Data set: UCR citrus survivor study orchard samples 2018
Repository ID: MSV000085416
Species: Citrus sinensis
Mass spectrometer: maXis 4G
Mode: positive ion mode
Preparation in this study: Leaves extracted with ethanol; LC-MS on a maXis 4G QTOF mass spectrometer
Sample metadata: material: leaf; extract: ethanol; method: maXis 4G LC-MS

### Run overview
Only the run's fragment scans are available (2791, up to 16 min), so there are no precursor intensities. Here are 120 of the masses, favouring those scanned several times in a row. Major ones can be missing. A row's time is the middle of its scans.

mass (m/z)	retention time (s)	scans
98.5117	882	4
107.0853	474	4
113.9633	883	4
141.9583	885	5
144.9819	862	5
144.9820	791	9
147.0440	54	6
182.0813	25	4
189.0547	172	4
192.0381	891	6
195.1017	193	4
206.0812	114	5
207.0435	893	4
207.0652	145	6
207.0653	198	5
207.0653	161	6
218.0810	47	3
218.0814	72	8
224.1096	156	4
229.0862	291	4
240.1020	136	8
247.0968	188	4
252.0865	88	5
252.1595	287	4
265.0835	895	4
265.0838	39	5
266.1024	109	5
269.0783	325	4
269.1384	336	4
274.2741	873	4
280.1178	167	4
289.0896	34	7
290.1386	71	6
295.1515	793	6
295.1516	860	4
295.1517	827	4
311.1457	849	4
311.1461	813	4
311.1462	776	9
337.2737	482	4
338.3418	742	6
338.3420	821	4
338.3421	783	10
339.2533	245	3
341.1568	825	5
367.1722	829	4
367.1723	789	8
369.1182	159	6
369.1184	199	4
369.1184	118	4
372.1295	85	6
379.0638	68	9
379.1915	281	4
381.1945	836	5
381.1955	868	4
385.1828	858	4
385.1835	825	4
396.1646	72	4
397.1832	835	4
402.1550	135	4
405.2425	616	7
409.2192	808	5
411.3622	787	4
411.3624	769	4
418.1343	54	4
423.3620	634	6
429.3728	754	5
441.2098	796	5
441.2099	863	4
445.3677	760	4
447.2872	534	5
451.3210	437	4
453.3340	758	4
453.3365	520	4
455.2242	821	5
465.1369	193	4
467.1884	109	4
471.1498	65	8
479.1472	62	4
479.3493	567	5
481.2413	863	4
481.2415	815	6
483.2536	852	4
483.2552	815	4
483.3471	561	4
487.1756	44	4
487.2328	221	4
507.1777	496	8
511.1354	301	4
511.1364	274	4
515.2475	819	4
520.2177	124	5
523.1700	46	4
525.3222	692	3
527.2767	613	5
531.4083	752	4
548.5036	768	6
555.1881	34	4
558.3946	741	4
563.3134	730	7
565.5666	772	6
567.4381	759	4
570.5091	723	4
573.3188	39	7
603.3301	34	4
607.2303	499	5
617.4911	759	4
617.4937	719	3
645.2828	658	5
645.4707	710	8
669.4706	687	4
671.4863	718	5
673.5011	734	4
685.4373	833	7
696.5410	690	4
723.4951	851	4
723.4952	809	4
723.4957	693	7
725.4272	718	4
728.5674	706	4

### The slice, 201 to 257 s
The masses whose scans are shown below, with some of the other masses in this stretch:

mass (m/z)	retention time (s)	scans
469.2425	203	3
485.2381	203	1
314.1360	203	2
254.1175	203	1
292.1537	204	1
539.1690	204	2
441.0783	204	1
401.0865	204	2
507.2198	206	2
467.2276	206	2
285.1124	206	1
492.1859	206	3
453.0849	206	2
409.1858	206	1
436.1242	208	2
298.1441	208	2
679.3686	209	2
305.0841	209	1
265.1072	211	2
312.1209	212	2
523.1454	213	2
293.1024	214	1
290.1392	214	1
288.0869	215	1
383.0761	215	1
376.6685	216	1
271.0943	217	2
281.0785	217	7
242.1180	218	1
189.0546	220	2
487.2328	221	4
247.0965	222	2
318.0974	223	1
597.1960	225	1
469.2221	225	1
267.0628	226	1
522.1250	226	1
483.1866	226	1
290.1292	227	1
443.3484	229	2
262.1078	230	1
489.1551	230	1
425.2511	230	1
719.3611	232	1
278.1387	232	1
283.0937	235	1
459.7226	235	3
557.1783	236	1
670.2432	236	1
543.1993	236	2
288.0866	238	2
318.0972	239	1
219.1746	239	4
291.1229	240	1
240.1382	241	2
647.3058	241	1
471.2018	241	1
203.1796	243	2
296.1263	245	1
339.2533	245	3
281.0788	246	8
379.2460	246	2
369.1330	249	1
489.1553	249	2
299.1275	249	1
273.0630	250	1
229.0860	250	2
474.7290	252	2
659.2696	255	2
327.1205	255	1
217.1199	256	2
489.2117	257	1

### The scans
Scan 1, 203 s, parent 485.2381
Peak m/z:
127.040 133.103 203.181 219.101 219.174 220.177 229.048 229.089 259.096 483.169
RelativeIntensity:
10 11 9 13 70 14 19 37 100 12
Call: Unknown.

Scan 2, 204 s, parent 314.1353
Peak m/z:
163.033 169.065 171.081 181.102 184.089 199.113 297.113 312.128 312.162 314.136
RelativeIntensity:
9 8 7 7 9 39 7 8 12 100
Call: No confident match or formula.

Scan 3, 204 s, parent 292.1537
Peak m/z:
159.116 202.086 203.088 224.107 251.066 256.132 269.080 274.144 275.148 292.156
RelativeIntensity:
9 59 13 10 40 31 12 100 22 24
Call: Ion C16H22NO4+, likely [M+H]+ of C16H21NO4; structure open.
Peaks: 292.156 = C16H22NO4+ precursor; 274.144 = C16H20NO3+ loss of H2O; 256.132 = C16H18NO2+ loss of 2 H2O; 224.107 = C15H14NO+; 202.086 = C12H12NO2+ loss of C4H10O2; 159.116 = C12H15+ loss of C4H7NO4
Ranked candidates for C16H21NO4 [M+H]+: Edulinine, COc1c(CC(O)C(C)(C)O)c(=O)n(C)c2ccccc12 32%; something else 68%

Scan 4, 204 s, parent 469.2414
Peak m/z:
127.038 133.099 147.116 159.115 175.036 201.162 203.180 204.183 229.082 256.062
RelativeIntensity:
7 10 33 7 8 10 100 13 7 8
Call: Ion formula probably C24H37O9+. A better scan would help confirm this.
Peaks: 203.180 = C15H23+; 147.116 = C11H15+; 127.038 = C6H7O3+

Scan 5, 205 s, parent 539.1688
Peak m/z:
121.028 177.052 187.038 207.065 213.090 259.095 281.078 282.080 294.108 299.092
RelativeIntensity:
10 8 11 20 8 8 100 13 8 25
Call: Ion formula probably C30H28NaO8+.
Peaks: 299.092 = C17H15O5+; 281.078 = C15H14NaO4+; 259.095 = C15H15O4+; 213.090 = C14H13O2+; 207.065 = C11H11O4+; 187.038 = C11H7O3+; 177.052 = C8H10NaO3+; 121.028 = C7H5O2+

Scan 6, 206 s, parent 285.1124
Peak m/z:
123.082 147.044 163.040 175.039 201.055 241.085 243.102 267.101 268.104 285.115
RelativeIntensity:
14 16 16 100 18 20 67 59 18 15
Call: Ion C17H17O4+, likely [M+H]+ of C17H16O4; structure open.
Peaks: 285.115 = C17H17O4+ precursor; 267.101 = C17H15O3+ loss of H2O; 243.102 = C15H15O3+ loss of C2H2O; 241.085 = C15H13O3+ loss of C2H4O; 201.055 = C12H9O3+ loss of C5H8O; 175.039 = C10H7O3+ loss of C7H10O; 163.040 = C9H7O3+ loss of C8H10O; 147.044 = C9H7O2+ loss of C8H10O2

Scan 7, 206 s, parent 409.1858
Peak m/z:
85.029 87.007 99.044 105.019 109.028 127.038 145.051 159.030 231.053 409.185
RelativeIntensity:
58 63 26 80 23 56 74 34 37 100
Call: Ion formula probably C21H29O8+. Possibly formed in the source.

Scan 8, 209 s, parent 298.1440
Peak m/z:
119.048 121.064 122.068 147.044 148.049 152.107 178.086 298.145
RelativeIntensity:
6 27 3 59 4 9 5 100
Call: Composition C18H20NO3+; not identified further.
Peaks: 298.145 = C18H20NO3+ precursor; 178.086 = C10H12NO2+ loss of C8H8O; 152.107 = C9H14NO+ loss of C9H6O2; 147.044 = C9H7O2+ loss of C9H13NO; 121.064 = C8H9O+ loss of C10H11NO2; 119.048 = C8H7O+ loss of C10H13NO2

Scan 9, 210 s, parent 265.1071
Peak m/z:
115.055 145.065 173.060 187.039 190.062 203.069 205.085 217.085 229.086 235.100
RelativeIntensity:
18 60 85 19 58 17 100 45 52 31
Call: Composition C14H17O5+; not identified further.
Peaks: 229.086 = C14H13O3+ loss of 2 H2O; 217.085 = C13H13O3+ loss of CH4O2; 205.085 = C12H13O3+ loss of C2H4O2; 203.069 = C12H11O3+ loss of C2H6O2; 190.062 = C11H10O3+•; 187.039 = C11H7O3+; 173.060 = C11H9O2+ loss of C3H8O3; 145.065 = C10H9O+ loss of C4H8O4; 115.055 = C9H7+ loss of C5H10O5

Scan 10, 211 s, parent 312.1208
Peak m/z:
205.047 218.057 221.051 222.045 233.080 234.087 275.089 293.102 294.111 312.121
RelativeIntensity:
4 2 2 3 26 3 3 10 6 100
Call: Ion C16H19NNaO4+, likely [M+Na]+ of C16H19NO4; structure open. Likely class: Quinolines and derivatives. This ion alone may not settle the call.
Peaks: 312.121 = C16H19NNaO4+ precursor; 294.111 = C16H17NNaO3+ loss of H2O; 233.080 = C13H13O4+ loss of C3H6NNa; 205.047 = C9H10NaO4+ loss of C7H9N

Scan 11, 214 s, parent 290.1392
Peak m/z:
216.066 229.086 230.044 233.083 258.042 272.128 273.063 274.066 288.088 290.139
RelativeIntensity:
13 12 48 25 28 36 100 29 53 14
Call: Elutes with scan 10, and together they fit one molecule, C16H19NO4, as [M+Na]+ there and [M+H]+ here. So this ion is probably C16H20NO4+.

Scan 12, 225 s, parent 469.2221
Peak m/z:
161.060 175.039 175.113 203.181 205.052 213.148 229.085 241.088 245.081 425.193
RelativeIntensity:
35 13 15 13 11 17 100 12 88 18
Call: Composition C27H33O7+; not identified further. A better scan would help confirm this.
Peaks: 245.081 = C14H13O4+; 229.085 = C14H13O3+; 213.148 = C12H21O3+; 175.039 = C10H7O3+; 161.060 = C10H9O2+

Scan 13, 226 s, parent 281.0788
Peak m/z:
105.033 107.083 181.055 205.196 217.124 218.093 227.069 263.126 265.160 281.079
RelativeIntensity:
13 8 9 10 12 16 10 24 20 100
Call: Ion formula probably C15H14NaO4+. A better scan would help confirm this.

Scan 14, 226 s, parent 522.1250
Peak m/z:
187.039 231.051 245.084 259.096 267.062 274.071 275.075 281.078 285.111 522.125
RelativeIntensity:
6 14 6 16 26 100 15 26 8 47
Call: Candidate ion formulas, none certain: C15H30N3O13P2+ 0.23.

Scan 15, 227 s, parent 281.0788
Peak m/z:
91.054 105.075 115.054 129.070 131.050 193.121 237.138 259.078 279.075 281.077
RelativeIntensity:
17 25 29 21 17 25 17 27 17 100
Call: Ion formula probably C15H14NaO4+. Much of the strong signal is not assigned to this ion.

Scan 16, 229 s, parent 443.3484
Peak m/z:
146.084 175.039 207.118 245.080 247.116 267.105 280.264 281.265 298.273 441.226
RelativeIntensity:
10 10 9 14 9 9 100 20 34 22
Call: Ion C24H47N2O5+, likely [M+H]+ of C24H46N2O5; structure open.
Peaks: 298.273 = C18H36NO2+ loss of C6H11NO3; 280.264 = C18H34NO+ loss of C6H13NO4; 175.039 = C10H7O3+; 146.084 = C9H10N2+•
Ranked candidates for C24H46N2O5 [M+H]+: CCC1CCCC(C)CCC(OC2OC(C)C(O)C(N)C2O)C(CC)CCCNC1=O 38%; CCC1CCCC(CC)C(=O)NCCCC(C)C(OC2OC(C)C(O)C(N)C2O)CC1 13%; something else 49%

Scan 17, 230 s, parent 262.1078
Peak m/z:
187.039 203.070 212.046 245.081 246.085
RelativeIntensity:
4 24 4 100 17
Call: Composition C14H16NO4+; not identified further.
Peaks: 245.081 = C14H13O4+ loss of NH3; 203.070 = C12H11O3+ loss of C2H5NO; 187.039 = C11H7O3+ loss of C3H9NO

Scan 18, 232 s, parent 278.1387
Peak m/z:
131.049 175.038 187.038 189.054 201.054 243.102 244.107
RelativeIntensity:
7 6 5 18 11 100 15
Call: Ion C15H20NO4+, likely [M+NH4]+ of C15H16O4; structure open. Likely class: Coumarins and derivatives.
Peaks: 243.102 = C15H15O3+ loss of H2O + NH3; 201.054 = C12H9O3+; 189.054 = C11H9O3+ loss of C4H11NO; 175.038 = C10H7O3+ loss of C5H13NO; 131.049 = C9H7O+ loss of C6H13NO3

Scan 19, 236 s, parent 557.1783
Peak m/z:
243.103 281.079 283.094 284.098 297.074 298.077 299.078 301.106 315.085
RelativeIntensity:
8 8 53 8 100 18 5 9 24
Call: Ion formula probably C30H30NaO9+.
Peaks: 301.106 = C17H17O5+; 297.074 = C17H13O5+; 283.094 = C15H16NaO4+; 281.079 = C15H14NaO4+

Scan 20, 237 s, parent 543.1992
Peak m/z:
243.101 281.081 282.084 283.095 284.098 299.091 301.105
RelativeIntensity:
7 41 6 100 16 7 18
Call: Comes out with scan 18, and together they fit one molecule, C15H16O4, as [M+NH4]+ there and [2M+Na]+ here. So this ion is probably C30H32NaO8+.
Peaks: 301.105 = C15H18NaO5+; 299.091 = C17H15O5+; 281.081 = C17H13O4+; 243.101 = C15H15O3+

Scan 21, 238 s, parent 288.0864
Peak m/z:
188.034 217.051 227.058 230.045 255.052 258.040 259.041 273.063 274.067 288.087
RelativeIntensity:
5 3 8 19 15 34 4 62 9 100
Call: Ion C15H14NO5+, likely [M+H]+ of C15H13NO5; structure open.
Peaks: 288.087 = C15H14NO5+ precursor; 273.063 = C14H11NO5+•; 258.040 = C13H8NO5+ loss of C2H6; 255.052 = C14H9NO4+•; 230.045 = C12H8NO4+ loss of C3H6O; 227.058 = C13H9NO3+•; 188.034 = C10H6NO3+ loss of C5H8O2
Ranked candidates for C15H13NO5 [M+H]+: Citrusinine II, COc1c(O)cc(O)c2c(=O)c3cccc(O)c3n(C)c12 24%; COc1c(O)cc(OC)c2c(=O)c3cccc(O)c3[nH]c12 (in silico) 5%; something else 71%

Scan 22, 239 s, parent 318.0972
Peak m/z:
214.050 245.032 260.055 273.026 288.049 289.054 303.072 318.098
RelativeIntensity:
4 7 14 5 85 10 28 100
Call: Formula C16H15NO6, ion [M+H]+. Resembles buxifoliadine-H (n1(C)c2c(OC)c(O)ccc2c(=O)c2c(O)cc(O)c(OC)c21) but not peak for peak; possibly an isomer. (Organoheterocyclic compounds > Quinolines and derivatives).
Peaks: 318.098 = C16H16NO6+ precursor; 303.072 = C15H13NO6+•; 288.049 = C14H10NO6+ loss of C2H6; 260.055 = C13H10NO5+ loss of C3H6O; 214.050 = C12H8NO3+ loss of C4H8O3

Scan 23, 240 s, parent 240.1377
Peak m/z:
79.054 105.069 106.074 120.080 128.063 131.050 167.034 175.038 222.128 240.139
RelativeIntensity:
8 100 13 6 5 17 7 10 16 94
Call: Mass differences fit H2O to 222.128. Candidate ion formulas, none certain: C16H18NO+ 0.87. If right, neutral C16H17NO, [M+H]+. Under C16H18NO+: fragment formulas: 222.128 C16H16N+, 131.050 C9H7O+, 120.080 C8H10N+, 105.069 C8H9+, 79.054 C6H7+.

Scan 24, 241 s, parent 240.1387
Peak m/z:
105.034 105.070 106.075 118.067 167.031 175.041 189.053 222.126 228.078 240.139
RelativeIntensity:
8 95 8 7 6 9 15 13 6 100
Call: Ion formula probably C16H18NO+. The call may need more than this one scan.
Peaks: 240.139 = C16H18NO+ precursor; 222.126 = C16H16N+ loss of H2O; 105.070 = C8H9+ loss of C8H9NO; 105.034 = C7H5O+ loss of C9H13N
Ranked candidates for C16H17NO [M+H]+: 1-phenyl-2-(2-phenylethylamino)ethanone, O=C(CNCCc1ccccc1)c1ccccc1 33%; something else 67%

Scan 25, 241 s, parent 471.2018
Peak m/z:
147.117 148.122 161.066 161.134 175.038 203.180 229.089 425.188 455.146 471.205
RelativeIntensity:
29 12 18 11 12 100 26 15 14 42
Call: Composition C26H31O8+; not identified further. A better scan would help confirm this.

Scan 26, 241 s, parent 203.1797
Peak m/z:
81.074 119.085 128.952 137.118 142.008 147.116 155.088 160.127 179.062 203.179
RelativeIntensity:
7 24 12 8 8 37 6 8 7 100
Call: Composition C15H23+; not identified further.

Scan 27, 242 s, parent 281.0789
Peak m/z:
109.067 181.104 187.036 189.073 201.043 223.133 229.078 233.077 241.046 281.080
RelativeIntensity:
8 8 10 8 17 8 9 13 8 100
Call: Unassigned.

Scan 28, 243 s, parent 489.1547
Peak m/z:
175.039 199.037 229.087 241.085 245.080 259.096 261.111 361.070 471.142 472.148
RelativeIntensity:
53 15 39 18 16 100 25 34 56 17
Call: Ion formula probably C28H25O8+.
Peaks: 471.142 = C28H23O7+ loss of H2O; 361.070 = C21H13O6+ loss of C7H12O2; 261.111 = C15H17O4+; 259.096 = C15H15O4+; 245.080 = C14H13O4+; 241.085 = C15H13O3+; 175.039 = C10H7O3+
Ranked candidates for C28H24O8 [M+H]+: Khelmarin D, CC1(C)C=Cc2c(cc(OC3c4c(ccc5ccc(=O)oc45)OC(C)(C)C3O)c3ccc(=O)oc23)O1 14%; CC1(C)C=Cc2c(cc3oc(=O)ccc3c2OC2c3c(ccc4ccc(=O)oc34)OC(C)(C)C2O)O1 4%; something else 82%

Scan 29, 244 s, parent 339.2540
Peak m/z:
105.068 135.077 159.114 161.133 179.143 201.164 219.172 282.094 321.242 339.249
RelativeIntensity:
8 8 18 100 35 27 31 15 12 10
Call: Composition C20H35O4+; not identified further. A better scan would help confirm this.
Peaks: 339.249 = C20H35O4+ precursor; 321.242 = C20H33O3+ loss of H2O; 179.143 = C12H19O+ loss of C8H16O3; 161.133 = C12H17+ loss of C8H18O4

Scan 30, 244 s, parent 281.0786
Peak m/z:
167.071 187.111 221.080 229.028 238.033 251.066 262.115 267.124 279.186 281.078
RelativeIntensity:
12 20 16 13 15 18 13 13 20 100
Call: Ion formula probably C15H14NaO4+. A better scan would help confirm this.

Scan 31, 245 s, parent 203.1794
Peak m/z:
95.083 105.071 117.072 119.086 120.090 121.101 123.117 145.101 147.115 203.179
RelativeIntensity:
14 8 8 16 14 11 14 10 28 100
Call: Composition C15H23+; not identified further.

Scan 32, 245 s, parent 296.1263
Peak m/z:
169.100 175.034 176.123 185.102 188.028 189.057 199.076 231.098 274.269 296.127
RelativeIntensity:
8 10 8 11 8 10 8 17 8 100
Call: No confident match or formula.

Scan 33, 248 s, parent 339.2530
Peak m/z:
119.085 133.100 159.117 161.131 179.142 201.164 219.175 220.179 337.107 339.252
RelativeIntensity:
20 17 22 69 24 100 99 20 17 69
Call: Ion formula probably C20H35O4+. A better scan would help confirm this.

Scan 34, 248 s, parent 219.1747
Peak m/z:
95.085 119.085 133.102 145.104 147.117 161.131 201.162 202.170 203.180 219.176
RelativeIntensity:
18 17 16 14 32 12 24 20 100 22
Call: Composition C15H23O+; not identified further.

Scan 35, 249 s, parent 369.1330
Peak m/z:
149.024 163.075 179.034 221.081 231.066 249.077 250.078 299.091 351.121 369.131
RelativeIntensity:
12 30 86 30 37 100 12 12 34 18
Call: Ion C21H21O6+, likely [M+H]+ of C21H20O6; structure open.
Peaks: 369.131 = C21H21O6+ precursor; 351.121 = C21H19O5+ loss of H2O; 299.091 = C17H15O5+ loss of C4H6O; 221.081 = C12H13O4+ loss of C9H8O2; 179.034 = C9H7O4+ loss of C12H14O2; 163.075 = C10H11O2+; 149.024 = C8H5O3+

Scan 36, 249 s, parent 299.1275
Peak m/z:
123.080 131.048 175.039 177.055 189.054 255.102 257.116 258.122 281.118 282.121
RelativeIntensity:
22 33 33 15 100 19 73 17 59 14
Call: Composition C18H19O4+; not identified further.
Peaks: 281.118 = C18H17O3+ loss of H2O; 257.116 = C16H17O3+ loss of C2H2O; 255.102 = C16H15O3+ loss of C2H4O; 189.054 = C11H9O3+ loss of C7H10O; 177.055 = C10H9O3+ loss of C8H10O; 175.039 = C10H7O3+ loss of C8H12O; 131.048 = C9H7O+ loss of C9H12O3; 123.080 = C8H11O+ loss of C10H8O3

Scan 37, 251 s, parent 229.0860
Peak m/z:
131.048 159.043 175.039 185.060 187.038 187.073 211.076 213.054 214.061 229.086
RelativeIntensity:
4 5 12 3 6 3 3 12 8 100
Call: Composition C14H13O3+; not identified further.
Peaks: 229.086 = C14H13O3+ precursor; 213.054 = C13H9O3+ loss of CH4; 211.076 = C14H11O2+ loss of H2O; 187.038 = C11H7O3+ loss of C3H6; 185.060 = C12H9O2+ loss of C2H4O; 175.039 = C10H7O3+ loss of C4H6; 159.043 = C10H7O2+ loss of C4H6O; 131.048 = C9H7O+ loss of C5H6O2

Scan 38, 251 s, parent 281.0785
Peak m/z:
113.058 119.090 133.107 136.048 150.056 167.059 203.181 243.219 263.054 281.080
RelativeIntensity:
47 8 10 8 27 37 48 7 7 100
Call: No annotation.

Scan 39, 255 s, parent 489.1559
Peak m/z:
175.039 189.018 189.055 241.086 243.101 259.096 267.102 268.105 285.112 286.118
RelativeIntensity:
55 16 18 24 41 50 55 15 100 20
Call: Ion formula probably C28H25O8+. A better scan would help confirm this.
Peaks: 285.112 = C17H17O4+; 267.102 = C17H15O3+; 259.096 = C15H15O4+; 243.101 = C15H15O3+; 241.086 = C15H13O3+; 189.055 = C11H9O3+; 175.039 = C10H7O3+

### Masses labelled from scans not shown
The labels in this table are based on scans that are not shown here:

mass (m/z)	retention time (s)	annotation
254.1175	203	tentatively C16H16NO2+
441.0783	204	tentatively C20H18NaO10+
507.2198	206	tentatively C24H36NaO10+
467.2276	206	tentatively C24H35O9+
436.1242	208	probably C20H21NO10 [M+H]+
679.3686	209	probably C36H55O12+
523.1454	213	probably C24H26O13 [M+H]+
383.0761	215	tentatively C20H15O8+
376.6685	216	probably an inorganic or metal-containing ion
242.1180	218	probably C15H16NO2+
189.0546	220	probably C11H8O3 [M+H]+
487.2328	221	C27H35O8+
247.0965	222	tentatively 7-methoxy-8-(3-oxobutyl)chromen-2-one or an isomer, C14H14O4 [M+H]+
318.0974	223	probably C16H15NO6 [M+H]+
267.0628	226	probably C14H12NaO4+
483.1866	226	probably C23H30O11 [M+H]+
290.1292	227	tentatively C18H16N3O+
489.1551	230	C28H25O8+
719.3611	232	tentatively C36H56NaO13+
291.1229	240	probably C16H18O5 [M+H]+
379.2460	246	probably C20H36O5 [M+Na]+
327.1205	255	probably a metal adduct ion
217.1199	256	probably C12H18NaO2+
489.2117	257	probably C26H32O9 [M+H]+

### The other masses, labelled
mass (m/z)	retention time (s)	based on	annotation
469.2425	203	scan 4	tentatively C24H37O9+
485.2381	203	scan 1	unknown
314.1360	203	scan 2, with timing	probably [M+Na]+ of the molecule that gives 292.1537 (C16H21NO4)
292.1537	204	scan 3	probably C16H21NO4 [M+H]+
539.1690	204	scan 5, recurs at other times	tentatively C30H28NaO8+ (perhaps background, or a peak's tail)
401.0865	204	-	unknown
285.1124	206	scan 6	probably C17H16O4 [M+H]+
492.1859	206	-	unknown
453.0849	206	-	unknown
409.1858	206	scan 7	tentatively C21H29O8+
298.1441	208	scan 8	C18H20NO3+
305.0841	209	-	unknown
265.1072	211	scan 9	C14H17O5+
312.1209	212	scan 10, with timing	probably [M+Na]+ of the molecule that gives 290.1392 (C16H19NO4)
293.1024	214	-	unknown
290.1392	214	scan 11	probably C16H19NO4 [M+H]+ (the spectrum may be mixed)
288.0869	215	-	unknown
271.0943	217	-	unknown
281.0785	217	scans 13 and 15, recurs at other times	tentatively C15H14NaO4+ (perhaps background, or a peak's tail)
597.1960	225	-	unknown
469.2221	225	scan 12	probably C27H33O7+
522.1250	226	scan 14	unknown
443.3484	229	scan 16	probably C24H46N2O5 [M+H]+
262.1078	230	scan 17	C14H16NO4+
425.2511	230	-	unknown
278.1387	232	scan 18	probably C15H16O4 [M+NH4]+
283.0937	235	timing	probably [M+Na]+ of the molecule that gives 278.1387 (C15H16O4)
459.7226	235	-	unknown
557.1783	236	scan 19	tentatively C30H30NaO9+
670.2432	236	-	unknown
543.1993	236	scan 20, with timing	probably [2M+Na]+ of the molecule that gives 278.1387 (C15H16O4)
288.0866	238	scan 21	probably C15H13NO5 [M+H]+
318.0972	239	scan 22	tentatively buxifoliadine-H or an isomer, C16H15NO6 [M+H]+
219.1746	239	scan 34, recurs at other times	probably C15H23O+ (perhaps background, or a peak's tail)
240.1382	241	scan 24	tentatively C16H18NO+
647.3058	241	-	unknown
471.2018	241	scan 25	probably C26H31O8+
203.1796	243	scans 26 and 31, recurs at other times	probably C15H23+ (perhaps background, or a peak's tail)
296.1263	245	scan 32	unknown
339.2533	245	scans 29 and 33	probably C20H35O4+
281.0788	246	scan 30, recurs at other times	tentatively C15H14NaO4+ (perhaps background, or a peak's tail)
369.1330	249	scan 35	probably C21H20O6 [M+H]+
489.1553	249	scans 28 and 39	tentatively C28H25O8+
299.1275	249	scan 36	C18H19O4+
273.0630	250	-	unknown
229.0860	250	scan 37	C14H13O3+
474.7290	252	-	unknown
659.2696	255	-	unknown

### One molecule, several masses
- At 204 s, 2 masses probably come from one molecule, C16H21NO4: 292.1537 [M+H]+ and 314.1360 [M+Na]+.
- At 214 s, 2 masses probably come from one molecule, C16H19NO4: 290.1392 [M+H]+ and 312.1209 [M+Na]+.
- At 232 s, 3 masses probably come from one molecule, C15H16O4: 278.1387 [M+NH4]+, 283.0937 [M+Na]+ and 543.1993 [2M+Na]+.